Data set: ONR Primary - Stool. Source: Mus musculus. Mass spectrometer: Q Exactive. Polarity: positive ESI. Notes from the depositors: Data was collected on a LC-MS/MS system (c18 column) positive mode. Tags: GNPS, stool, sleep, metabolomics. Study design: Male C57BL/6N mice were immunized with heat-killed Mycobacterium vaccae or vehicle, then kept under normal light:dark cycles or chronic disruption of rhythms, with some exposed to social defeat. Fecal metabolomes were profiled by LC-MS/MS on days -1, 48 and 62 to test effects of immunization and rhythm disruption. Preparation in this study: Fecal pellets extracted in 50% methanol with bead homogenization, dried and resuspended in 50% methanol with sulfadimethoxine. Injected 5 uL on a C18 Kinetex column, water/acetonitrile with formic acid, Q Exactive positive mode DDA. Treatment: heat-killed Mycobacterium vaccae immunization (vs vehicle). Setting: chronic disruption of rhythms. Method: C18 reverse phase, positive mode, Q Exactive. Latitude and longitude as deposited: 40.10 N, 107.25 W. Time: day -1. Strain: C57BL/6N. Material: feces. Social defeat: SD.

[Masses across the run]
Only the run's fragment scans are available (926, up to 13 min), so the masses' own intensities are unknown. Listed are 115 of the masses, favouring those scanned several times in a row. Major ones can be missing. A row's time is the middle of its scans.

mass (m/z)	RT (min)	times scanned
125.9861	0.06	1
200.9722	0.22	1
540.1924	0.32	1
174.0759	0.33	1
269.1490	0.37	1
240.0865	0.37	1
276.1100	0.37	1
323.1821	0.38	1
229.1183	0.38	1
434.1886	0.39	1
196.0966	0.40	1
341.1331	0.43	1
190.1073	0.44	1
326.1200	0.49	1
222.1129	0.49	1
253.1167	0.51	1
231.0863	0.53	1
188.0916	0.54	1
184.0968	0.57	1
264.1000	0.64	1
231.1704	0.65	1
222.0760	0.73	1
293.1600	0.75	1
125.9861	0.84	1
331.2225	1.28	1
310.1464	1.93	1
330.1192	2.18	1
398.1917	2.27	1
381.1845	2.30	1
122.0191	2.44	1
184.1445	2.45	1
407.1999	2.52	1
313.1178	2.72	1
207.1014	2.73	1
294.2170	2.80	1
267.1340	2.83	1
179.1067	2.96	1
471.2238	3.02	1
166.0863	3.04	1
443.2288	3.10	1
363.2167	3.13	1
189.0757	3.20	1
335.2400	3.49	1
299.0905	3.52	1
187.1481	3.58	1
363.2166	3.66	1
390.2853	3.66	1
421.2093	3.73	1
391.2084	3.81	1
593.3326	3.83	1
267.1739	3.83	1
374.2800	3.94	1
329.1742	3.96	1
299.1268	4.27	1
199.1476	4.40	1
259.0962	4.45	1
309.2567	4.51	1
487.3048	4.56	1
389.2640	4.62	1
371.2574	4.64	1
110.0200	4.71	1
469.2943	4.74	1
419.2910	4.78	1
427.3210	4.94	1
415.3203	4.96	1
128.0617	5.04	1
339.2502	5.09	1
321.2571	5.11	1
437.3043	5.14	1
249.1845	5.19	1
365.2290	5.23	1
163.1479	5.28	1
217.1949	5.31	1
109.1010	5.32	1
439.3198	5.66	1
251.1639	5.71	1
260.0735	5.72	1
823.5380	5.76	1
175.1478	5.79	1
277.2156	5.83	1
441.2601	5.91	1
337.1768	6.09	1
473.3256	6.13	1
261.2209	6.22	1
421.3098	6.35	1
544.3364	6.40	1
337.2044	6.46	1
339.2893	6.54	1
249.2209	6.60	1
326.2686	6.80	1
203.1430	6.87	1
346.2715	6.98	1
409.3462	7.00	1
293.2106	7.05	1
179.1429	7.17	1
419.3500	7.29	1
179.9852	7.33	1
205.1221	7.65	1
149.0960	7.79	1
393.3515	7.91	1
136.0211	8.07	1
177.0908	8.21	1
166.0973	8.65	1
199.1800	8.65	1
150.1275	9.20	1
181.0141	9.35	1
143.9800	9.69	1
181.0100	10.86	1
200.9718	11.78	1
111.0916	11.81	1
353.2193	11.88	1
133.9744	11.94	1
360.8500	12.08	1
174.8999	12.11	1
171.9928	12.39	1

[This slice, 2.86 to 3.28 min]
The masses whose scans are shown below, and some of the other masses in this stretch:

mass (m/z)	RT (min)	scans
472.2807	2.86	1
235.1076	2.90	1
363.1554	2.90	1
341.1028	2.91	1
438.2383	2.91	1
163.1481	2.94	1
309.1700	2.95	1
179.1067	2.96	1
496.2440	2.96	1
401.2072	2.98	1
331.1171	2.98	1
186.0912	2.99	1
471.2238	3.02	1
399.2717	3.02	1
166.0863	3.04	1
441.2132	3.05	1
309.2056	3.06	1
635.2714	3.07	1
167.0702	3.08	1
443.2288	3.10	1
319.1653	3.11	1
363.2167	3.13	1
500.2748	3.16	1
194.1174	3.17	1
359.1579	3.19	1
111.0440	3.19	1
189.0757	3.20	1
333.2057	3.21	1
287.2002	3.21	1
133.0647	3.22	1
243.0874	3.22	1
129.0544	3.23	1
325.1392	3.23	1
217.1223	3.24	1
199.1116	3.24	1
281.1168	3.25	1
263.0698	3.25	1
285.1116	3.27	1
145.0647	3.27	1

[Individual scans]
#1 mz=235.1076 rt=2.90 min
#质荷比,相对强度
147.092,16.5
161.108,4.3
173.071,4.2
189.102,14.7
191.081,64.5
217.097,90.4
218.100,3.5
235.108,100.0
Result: [M+H]+ of C12H14N2O3; best candidate, uncertain: 4-(2-hydroxyethyl)-6,7-dimethyl-1H-quinoxaline-2,3-dione, Cc1cc2[nH]c(=O)c(=O)n(CCO)c2cc1C.
Peaks: 235.108 C12H15N2O3+ (precursor); 217.097 C12H13N2O2+; 191.081 C10H11N2O2+; 189.102 C11H13N2O+; 173.071 C10H9N2O+; 161.108 C10H13N2+; 147.092 C9H11N2+
Ranked candidates for C12H14N2O3 [M+H]+: 4-(2-hydroxyethyl)-6,7-dimethyl-1H-quinoxaline-2,3-dione, Cc1cc2[nH]c(=O)c(=O)n(CCO)c2cc1C, p=0.56; something else, p=0.44

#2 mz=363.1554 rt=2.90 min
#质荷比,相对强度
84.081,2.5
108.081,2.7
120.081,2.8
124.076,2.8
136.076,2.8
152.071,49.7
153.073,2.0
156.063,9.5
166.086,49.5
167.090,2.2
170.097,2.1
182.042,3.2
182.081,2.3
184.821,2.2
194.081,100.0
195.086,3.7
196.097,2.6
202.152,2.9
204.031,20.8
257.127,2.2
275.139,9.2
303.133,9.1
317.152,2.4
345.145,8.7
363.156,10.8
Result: Tentative composition C18H23N2O6+.
Peaks: 363.156 C18H23N2O6+ (precursor); 345.145 C18H21N2O5+; 303.133 C16H19N2O4+; 275.139 C15H19N2O3+; 194.081 C10H12NO3+; 166.086 C9H12NO2+; 152.071 C8H10NO2+

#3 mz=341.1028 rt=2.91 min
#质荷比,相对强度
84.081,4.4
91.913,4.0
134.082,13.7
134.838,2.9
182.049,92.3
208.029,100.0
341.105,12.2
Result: Fragments with one fitting formula: 134.082 C5H12NO3+.

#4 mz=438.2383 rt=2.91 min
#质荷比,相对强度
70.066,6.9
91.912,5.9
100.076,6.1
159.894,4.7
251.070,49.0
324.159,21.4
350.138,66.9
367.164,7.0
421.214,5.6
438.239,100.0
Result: Ion C25H32N3O4+, likely [M+H]+ of C25H31N3O4; structure open.
Peaks: 438.239 C25H32N3O4+ (precursor); 421.214 C25H29N2O4+; 367.164 C21H23N2O4+; 350.138 C21H20NO4+; 324.159 C20H22NO3+; 251.070 C16H11O3+; 100.076 C5H10NO+; 70.066 C4H8N+

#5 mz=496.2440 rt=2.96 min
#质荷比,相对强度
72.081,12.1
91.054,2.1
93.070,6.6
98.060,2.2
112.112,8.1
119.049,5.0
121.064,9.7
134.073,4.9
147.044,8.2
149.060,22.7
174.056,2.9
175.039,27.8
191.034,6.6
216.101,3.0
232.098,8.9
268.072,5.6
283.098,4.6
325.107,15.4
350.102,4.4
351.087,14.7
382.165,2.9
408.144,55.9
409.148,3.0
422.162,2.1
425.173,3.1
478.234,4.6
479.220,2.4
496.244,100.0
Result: Ion C27H34N3O6+, likely [M+H]+ of C27H33N3O6; structure open.
Peaks: 496.244 C27H34N3O6+ (precursor); 478.234 C27H32N3O5+; 408.144 C23H22NO6+; 382.165 C22H24NO5+; 351.087 C20H15O6+; 350.102 C20H16NO5+; 325.107 C19H17O5+; 268.072 C14H10N3O3+; 216.101 C13H14NO2+; 191.034 C10H7O4+; 175.039 C10H7O3+; 174.056 C10H8NO2+; 149.060 C9H9O2+; 147.044 C9H7O2+; 121.064 C8H9O+; 119.049 C8H7O+; 112.112 C7H14N+; 93.070 C7H9+; 72.081 C4H10N+
Ranked candidates for C27H33N3O6 [M+H]+: COc1ccc2cc1Oc1cc(cc(OC)c1O)C=CC(=O)NCCCCNCCCNC(=O)C=C2, p=0.07; COc1cc2ccc1Oc1cc(cc(OC)c1O)C=CC(=O)NCCCCNCCCNC(=O)C=C2 (in silico), p=0.05; COc1c2ccc(c1OC)Oc1cc(ccc1O)C=CC(=O)NCCCNCCCCNC(=O)C=C2, p=0.04; something else, p=0.84

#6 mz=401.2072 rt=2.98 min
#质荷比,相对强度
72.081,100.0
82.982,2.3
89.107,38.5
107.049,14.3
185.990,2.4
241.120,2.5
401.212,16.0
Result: Ion C22H29N2O5+, likely [M+H]+ of C22H28N2O5; structure open. A better scan would help confirm this.
Peaks: 107.049 C7H7O+; 89.107 C4H13N2+; 72.081 C4H10N+
Ranked candidates for C22H28N2O5 [M+H]+: O=C(CCc1ccc(O)cc1)NCCCCNC(=O)CCc1ccc(O)c(O)c1 (in silico), p=0.14; something else, p=0.86

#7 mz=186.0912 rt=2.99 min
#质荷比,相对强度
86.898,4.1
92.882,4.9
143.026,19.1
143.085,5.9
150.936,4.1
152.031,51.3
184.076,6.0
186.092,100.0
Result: Tentative composition C12H12NO+. A better scan would help confirm this.

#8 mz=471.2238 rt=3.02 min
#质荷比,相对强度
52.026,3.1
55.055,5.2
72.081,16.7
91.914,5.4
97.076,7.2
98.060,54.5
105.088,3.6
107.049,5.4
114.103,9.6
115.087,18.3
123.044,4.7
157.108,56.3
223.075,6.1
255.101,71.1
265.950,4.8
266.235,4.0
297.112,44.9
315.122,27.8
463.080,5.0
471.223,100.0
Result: Fragments with one fitting formula: 157.108 C6H13N4O+, 123.044 C7H7O2+, 115.087 C5H11N2O+, 114.103 C5H12N3+, 107.049 C7H7O+, 98.060 C5H8NO+, 97.076 C5H9N2+, 72.081 C4H10N+, 55.055 C4H7+. Formula candidates: C24H31N4O6+ 0.14.

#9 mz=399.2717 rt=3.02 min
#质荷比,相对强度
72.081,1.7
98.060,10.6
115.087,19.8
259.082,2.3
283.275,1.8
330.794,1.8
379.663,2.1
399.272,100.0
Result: Fragments with one fitting formula: 115.087 C5H11N2O+, 98.060 C5H8NO+, 72.081 C4H10N+.

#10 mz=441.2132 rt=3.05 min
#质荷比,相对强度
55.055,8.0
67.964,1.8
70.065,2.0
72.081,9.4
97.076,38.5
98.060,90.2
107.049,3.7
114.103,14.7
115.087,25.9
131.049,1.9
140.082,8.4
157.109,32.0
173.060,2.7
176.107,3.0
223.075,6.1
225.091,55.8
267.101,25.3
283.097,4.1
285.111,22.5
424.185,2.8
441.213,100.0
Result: Ion C23H29N4O5+, likely [M+H]+ of C23H28N4O5; structure open.
Peaks: 441.213 C23H29N4O5+ (precursor); 285.111 C17H17O4+; 283.097 C17H15O4+; 267.101 C17H15O3+; 225.091 C15H13O2+; 223.075 C15H11O2+; 157.109 C6H13N4O+; 140.082 C6H10N3O+; 115.087 C5H11N2O+; 114.103 C5H12N3+; 107.049 C7H7O+; 98.060 C5H8NO+; 97.076 C5H9N2+; 72.081 C4H10N+; 55.055 C4H7+
Ranked candidates for C23H28N4O5 [M+H]+: N=C(N)NCCCCNC(=O)C1c2cc(CCC(=O)O)ccc2OC1c1ccc(O)cc1 (in silico), p=0.13; N=C(N)NCCCCNC(=O)C1C(c2ccc(O)cc2)C(C(=O)O)C1c1ccc(O)cc1 (in silico), p=0.03; something else, p=0.84

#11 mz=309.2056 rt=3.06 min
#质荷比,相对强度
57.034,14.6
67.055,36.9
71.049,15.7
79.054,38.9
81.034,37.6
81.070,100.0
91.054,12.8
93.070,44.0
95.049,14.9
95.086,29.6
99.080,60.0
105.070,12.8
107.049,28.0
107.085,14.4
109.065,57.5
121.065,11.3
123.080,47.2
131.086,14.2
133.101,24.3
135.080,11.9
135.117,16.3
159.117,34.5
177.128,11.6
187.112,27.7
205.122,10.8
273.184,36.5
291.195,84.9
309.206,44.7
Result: Composition C18H29O4+; not identified further.
Peaks: 309.206 C18H29O4+ (precursor); 291.195 C18H27O3+; 273.184 C18H25O2+; 205.122 C13H17O2+; 177.128 C12H17O+; 159.117 C12H15+; 135.117 C10H15+; 135.080 C9H11O+; 133.101 C10H13+; 131.086 C10H11+; 123.080 C8H11O+; 121.065 C8H9O+; 109.065 C7H9O+; 107.085 C8H11+; 107.049 C7H7O+; 105.070 C8H9+; 99.080 C6H11O+; 95.086 C7H11+; 95.049 C6H7O+; 93.070 C7H9+; 91.054 C7H7+; 81.070 C6H9+; 81.034 C5H5O+; 79.054 C6H7+; 71.049 C4H7O+; 67.055 C5H7+; 57.034 C3H5O+

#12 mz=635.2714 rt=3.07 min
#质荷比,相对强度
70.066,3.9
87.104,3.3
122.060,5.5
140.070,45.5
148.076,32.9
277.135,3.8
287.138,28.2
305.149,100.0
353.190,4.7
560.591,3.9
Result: Fragments with one fitting formula: 140.070 C7H10NO2+, 122.060 C7H8NO+.

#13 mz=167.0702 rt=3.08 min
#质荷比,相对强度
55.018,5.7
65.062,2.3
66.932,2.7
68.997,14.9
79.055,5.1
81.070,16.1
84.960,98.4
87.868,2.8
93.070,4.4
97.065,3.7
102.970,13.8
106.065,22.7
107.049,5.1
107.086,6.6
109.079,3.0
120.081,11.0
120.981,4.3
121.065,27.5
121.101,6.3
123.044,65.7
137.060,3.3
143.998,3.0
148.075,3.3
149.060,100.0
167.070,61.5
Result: Losses from the precursor: H2O to 149.060, CH2O2 to 121.065, C3H2O3 to 81.070. Fragments with one fitting formula: 123.044 C7H7O2+, 121.065 C8H9O+, 107.086 C8H11+, 107.049 C7H7O+, 106.065 C7H8N+, 81.070 C6H9+, 79.055 C6H7+, 55.018 C3H3O+.

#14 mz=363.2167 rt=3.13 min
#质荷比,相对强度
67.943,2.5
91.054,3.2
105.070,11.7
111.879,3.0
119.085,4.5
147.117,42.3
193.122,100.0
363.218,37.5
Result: Ion C21H31O5+, likely [M+H]+ of C21H30O5; structure open.
Peaks: 363.218 C21H31O5+ (precursor); 193.122 C12H17O2+; 147.117 C11H15+; 119.085 C9H11+; 105.070 C8H9+

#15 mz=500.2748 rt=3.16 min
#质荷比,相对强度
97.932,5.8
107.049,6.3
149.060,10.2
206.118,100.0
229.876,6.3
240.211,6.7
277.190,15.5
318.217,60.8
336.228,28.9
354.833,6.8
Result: Ion C27H38N3O6+, likely [M+H]+ of C27H37N3O6; structure open.
Peaks: 336.228 C18H30N3O3+; 318.217 C18H28N3O2+; 277.190 C16H25N2O2+; 206.118 C12H16NO2+; 149.060 C9H9O2+; 107.049 C7H7O+
Ranked candidates for C27H37N3O6 [M+H]+: CC(=O)NCCCCN(CCCNC(=O)CCc1ccc(O)cc1)C(=O)CCc1ccc(O)c(O)c1 (in silico), p=0.10; CC(=O)NCCCCN(CCCNC(=O)CCc1ccc(O)cc1)C(=O)C(O)Cc1ccc(O)cc1 (in silico), p=0.06; something else, p=0.84

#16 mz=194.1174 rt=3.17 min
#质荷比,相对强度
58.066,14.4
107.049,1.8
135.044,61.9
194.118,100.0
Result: [M]+ of C11H16NO2; best candidate, uncertain: (4-carboxyphenyl)methyl-trimethylazanium, C[N+](C)(C)Cc1ccc(C(=O)O)cc1.
Peaks: 194.118 C11H16NO2+ (precursor); 135.044 C8H7O2+; 58.066 C3H8N+
Ranked candidates for C11H16NO2 [M]+: (4-carboxyphenyl)methyl-trimethylazanium, C[N+](C)(C)Cc1ccc(C(=O)O)cc1, p=0.58; (3-carboxyphenyl)methyl-trimethylazanium, C[N+](C)(C)Cc1cccc(C(=O)O)c1, p=0.06; something else, p=0.36

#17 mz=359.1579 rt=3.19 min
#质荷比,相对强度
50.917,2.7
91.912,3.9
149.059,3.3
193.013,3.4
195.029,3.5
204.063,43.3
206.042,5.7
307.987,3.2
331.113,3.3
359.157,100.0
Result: Tentative composition C17H24N2NaO5+. A better scan would help confirm this.
Peaks: 359.157 C17H24N2NaO5+ (precursor); 206.042 C8H9NNaO4+; 204.063 C9H11NNaO3+; 195.029 C9H7O5+; 193.013 C9H5O5+; 149.059 C9H9O2+

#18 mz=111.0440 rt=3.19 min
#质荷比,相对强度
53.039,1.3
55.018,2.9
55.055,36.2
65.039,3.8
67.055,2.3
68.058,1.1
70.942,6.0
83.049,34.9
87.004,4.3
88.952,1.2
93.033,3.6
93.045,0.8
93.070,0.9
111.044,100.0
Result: Composition C6H7O2+; not identified further.
Peaks: 111.044 C6H7O2+ (precursor); 93.033 C6H5O+; 83.049 C5H7O+; 67.055 C5H7+; 65.039 C5H5+; 55.055 C4H7+; 55.018 C3H3O+

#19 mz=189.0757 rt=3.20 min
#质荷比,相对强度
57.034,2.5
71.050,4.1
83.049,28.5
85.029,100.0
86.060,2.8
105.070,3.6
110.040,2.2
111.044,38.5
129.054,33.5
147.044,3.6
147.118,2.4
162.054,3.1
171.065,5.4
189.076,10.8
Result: Composition C8H13O5+; not identified further.
Peaks: 189.076 C8H13O5+ (precursor); 171.065 C8H11O4+; 129.054 C6H9O3+; 111.044 C6H7O2+; 85.029 C4H5O2+; 83.049 C5H7O+; 71.050 C4H7O+

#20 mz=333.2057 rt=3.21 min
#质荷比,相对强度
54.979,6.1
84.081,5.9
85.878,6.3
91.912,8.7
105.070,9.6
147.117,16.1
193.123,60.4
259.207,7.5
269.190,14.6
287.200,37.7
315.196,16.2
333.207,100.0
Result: Tentatively Marrubiin, CC1CC2OC(=O)C3(C)CCCC(C)(C23)C1(O)CCc1ccoc1 or a related isomer (C20H28O4, [M+H]+).
Peaks: 333.207 C20H29O4+ (precursor); 315.196 C20H27O3+; 287.200 C19H27O2+; 269.190 C19H25O+; 193.123 C12H17O2+; 147.117 C11H15+; 105.070 C8H9+
Ranked candidates for C20H28O4 [M+H]+: Marrubiin, CC1CC2OC(=O)C3(C)CCCC(C)(C23)C1(O)CCc1ccoc1, p=0.47; CC1CCC2C3(C)CCCC2(OC3=O)C1(C)CCC1=CC(=O)OC1, p=0.23; CC(=CC1CC(C)=CC(=O)O1)CCCC(C)C1=CC(=O)C(C)(C)O1, p=0.04; something else, p=0.26

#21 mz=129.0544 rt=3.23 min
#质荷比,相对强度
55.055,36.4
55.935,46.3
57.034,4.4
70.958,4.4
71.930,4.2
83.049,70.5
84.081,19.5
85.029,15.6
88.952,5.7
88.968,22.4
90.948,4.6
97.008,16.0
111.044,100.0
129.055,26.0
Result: Losses from the precursor: H2O to 111.044, CH2O2 to 83.049, C2H2O3 to 55.055. Fragments with one fitting formula: 111.044 C6H7O2+, 85.029 C4H5O2+, 83.049 C5H7O+, 55.055 C4H7+.

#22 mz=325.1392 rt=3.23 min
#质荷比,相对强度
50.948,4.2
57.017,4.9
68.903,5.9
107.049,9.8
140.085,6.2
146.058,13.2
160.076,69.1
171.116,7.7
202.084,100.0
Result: Formula candidates: C15H21N2O6+ 0.59. If right, neutral C15H20N2O6, [M+H]+. If C15H21N2O6+: assigned ions: 171.116 C13H15+, 160.076 C10H10NO+, 107.049 C7H7O+.

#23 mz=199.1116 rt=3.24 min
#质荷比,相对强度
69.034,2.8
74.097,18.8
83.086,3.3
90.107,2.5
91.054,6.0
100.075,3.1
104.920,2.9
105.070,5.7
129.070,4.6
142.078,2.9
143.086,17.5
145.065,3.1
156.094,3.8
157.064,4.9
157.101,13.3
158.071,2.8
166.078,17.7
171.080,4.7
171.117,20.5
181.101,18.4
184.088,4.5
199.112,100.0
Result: Composition C14H15O+; not identified further.
Peaks: 199.112 C14H15O+ (precursor); 184.088 C13H12O+•; 181.101 C14H13+; 171.117 C13H15+; 171.080 C12H11O+; 166.078 C13H10+•; 157.101 C12H13+; 157.064 C11H9O+; 156.094 C12H12+•; 145.065 C10H9O+; 143.086 C11H11+; 142.078 C11H10+•; 129.070 C10H9+; 105.070 C8H9+; 91.054 C7H7+; 83.086 C6H11+; 69.034 C4H5O+

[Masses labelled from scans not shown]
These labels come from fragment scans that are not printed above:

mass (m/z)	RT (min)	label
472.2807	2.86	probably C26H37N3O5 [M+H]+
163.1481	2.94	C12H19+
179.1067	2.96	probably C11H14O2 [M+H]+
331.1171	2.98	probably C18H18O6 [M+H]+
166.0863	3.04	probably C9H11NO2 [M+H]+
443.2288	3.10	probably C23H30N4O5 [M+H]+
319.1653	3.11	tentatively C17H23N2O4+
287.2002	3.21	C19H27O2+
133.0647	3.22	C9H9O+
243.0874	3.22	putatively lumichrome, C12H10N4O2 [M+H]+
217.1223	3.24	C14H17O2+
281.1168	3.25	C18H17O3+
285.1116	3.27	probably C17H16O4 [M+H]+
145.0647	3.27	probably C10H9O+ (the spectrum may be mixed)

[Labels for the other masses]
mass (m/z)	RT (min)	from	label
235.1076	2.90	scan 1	tentatively 4-(2-hydroxyethyl)-6,7-dimethyl-1H-quinoxaline-2,3-dione, C12H14N2O3 [M+H]+
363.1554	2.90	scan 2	tentatively C18H23N2O6+
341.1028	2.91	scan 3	unknown
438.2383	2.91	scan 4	probably C25H31N3O4 [M+H]+
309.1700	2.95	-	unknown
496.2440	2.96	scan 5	probably C27H33N3O6 [M+H]+
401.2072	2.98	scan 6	probably C22H28N2O5 [M+H]+
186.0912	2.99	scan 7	tentatively C12H12NO+
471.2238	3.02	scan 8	unknown
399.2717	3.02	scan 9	unknown
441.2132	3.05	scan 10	probably C23H28N4O5 [M+H]+
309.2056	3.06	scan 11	C18H29O4+
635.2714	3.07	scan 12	unknown
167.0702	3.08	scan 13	unknown
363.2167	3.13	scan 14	probably C21H30O5 [M+H]+
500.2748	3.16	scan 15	probably C27H37N3O6 [M+H]+
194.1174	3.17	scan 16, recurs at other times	tentatively (4-carboxyphenyl)methyl-trimethylazanium, C11H16NO2 [M]+, usually a lab contaminant (perhaps background, or a peak's tail)
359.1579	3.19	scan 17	tentatively C17H24N2NaO5+
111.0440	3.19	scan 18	C6H7O2+
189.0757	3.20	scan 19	C8H13O5+
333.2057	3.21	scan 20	tentatively Marrubiin or an isomer, C20H28O4 [M+H]+
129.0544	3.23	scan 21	unknown
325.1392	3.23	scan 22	unknown
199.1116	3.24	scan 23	C14H15O+
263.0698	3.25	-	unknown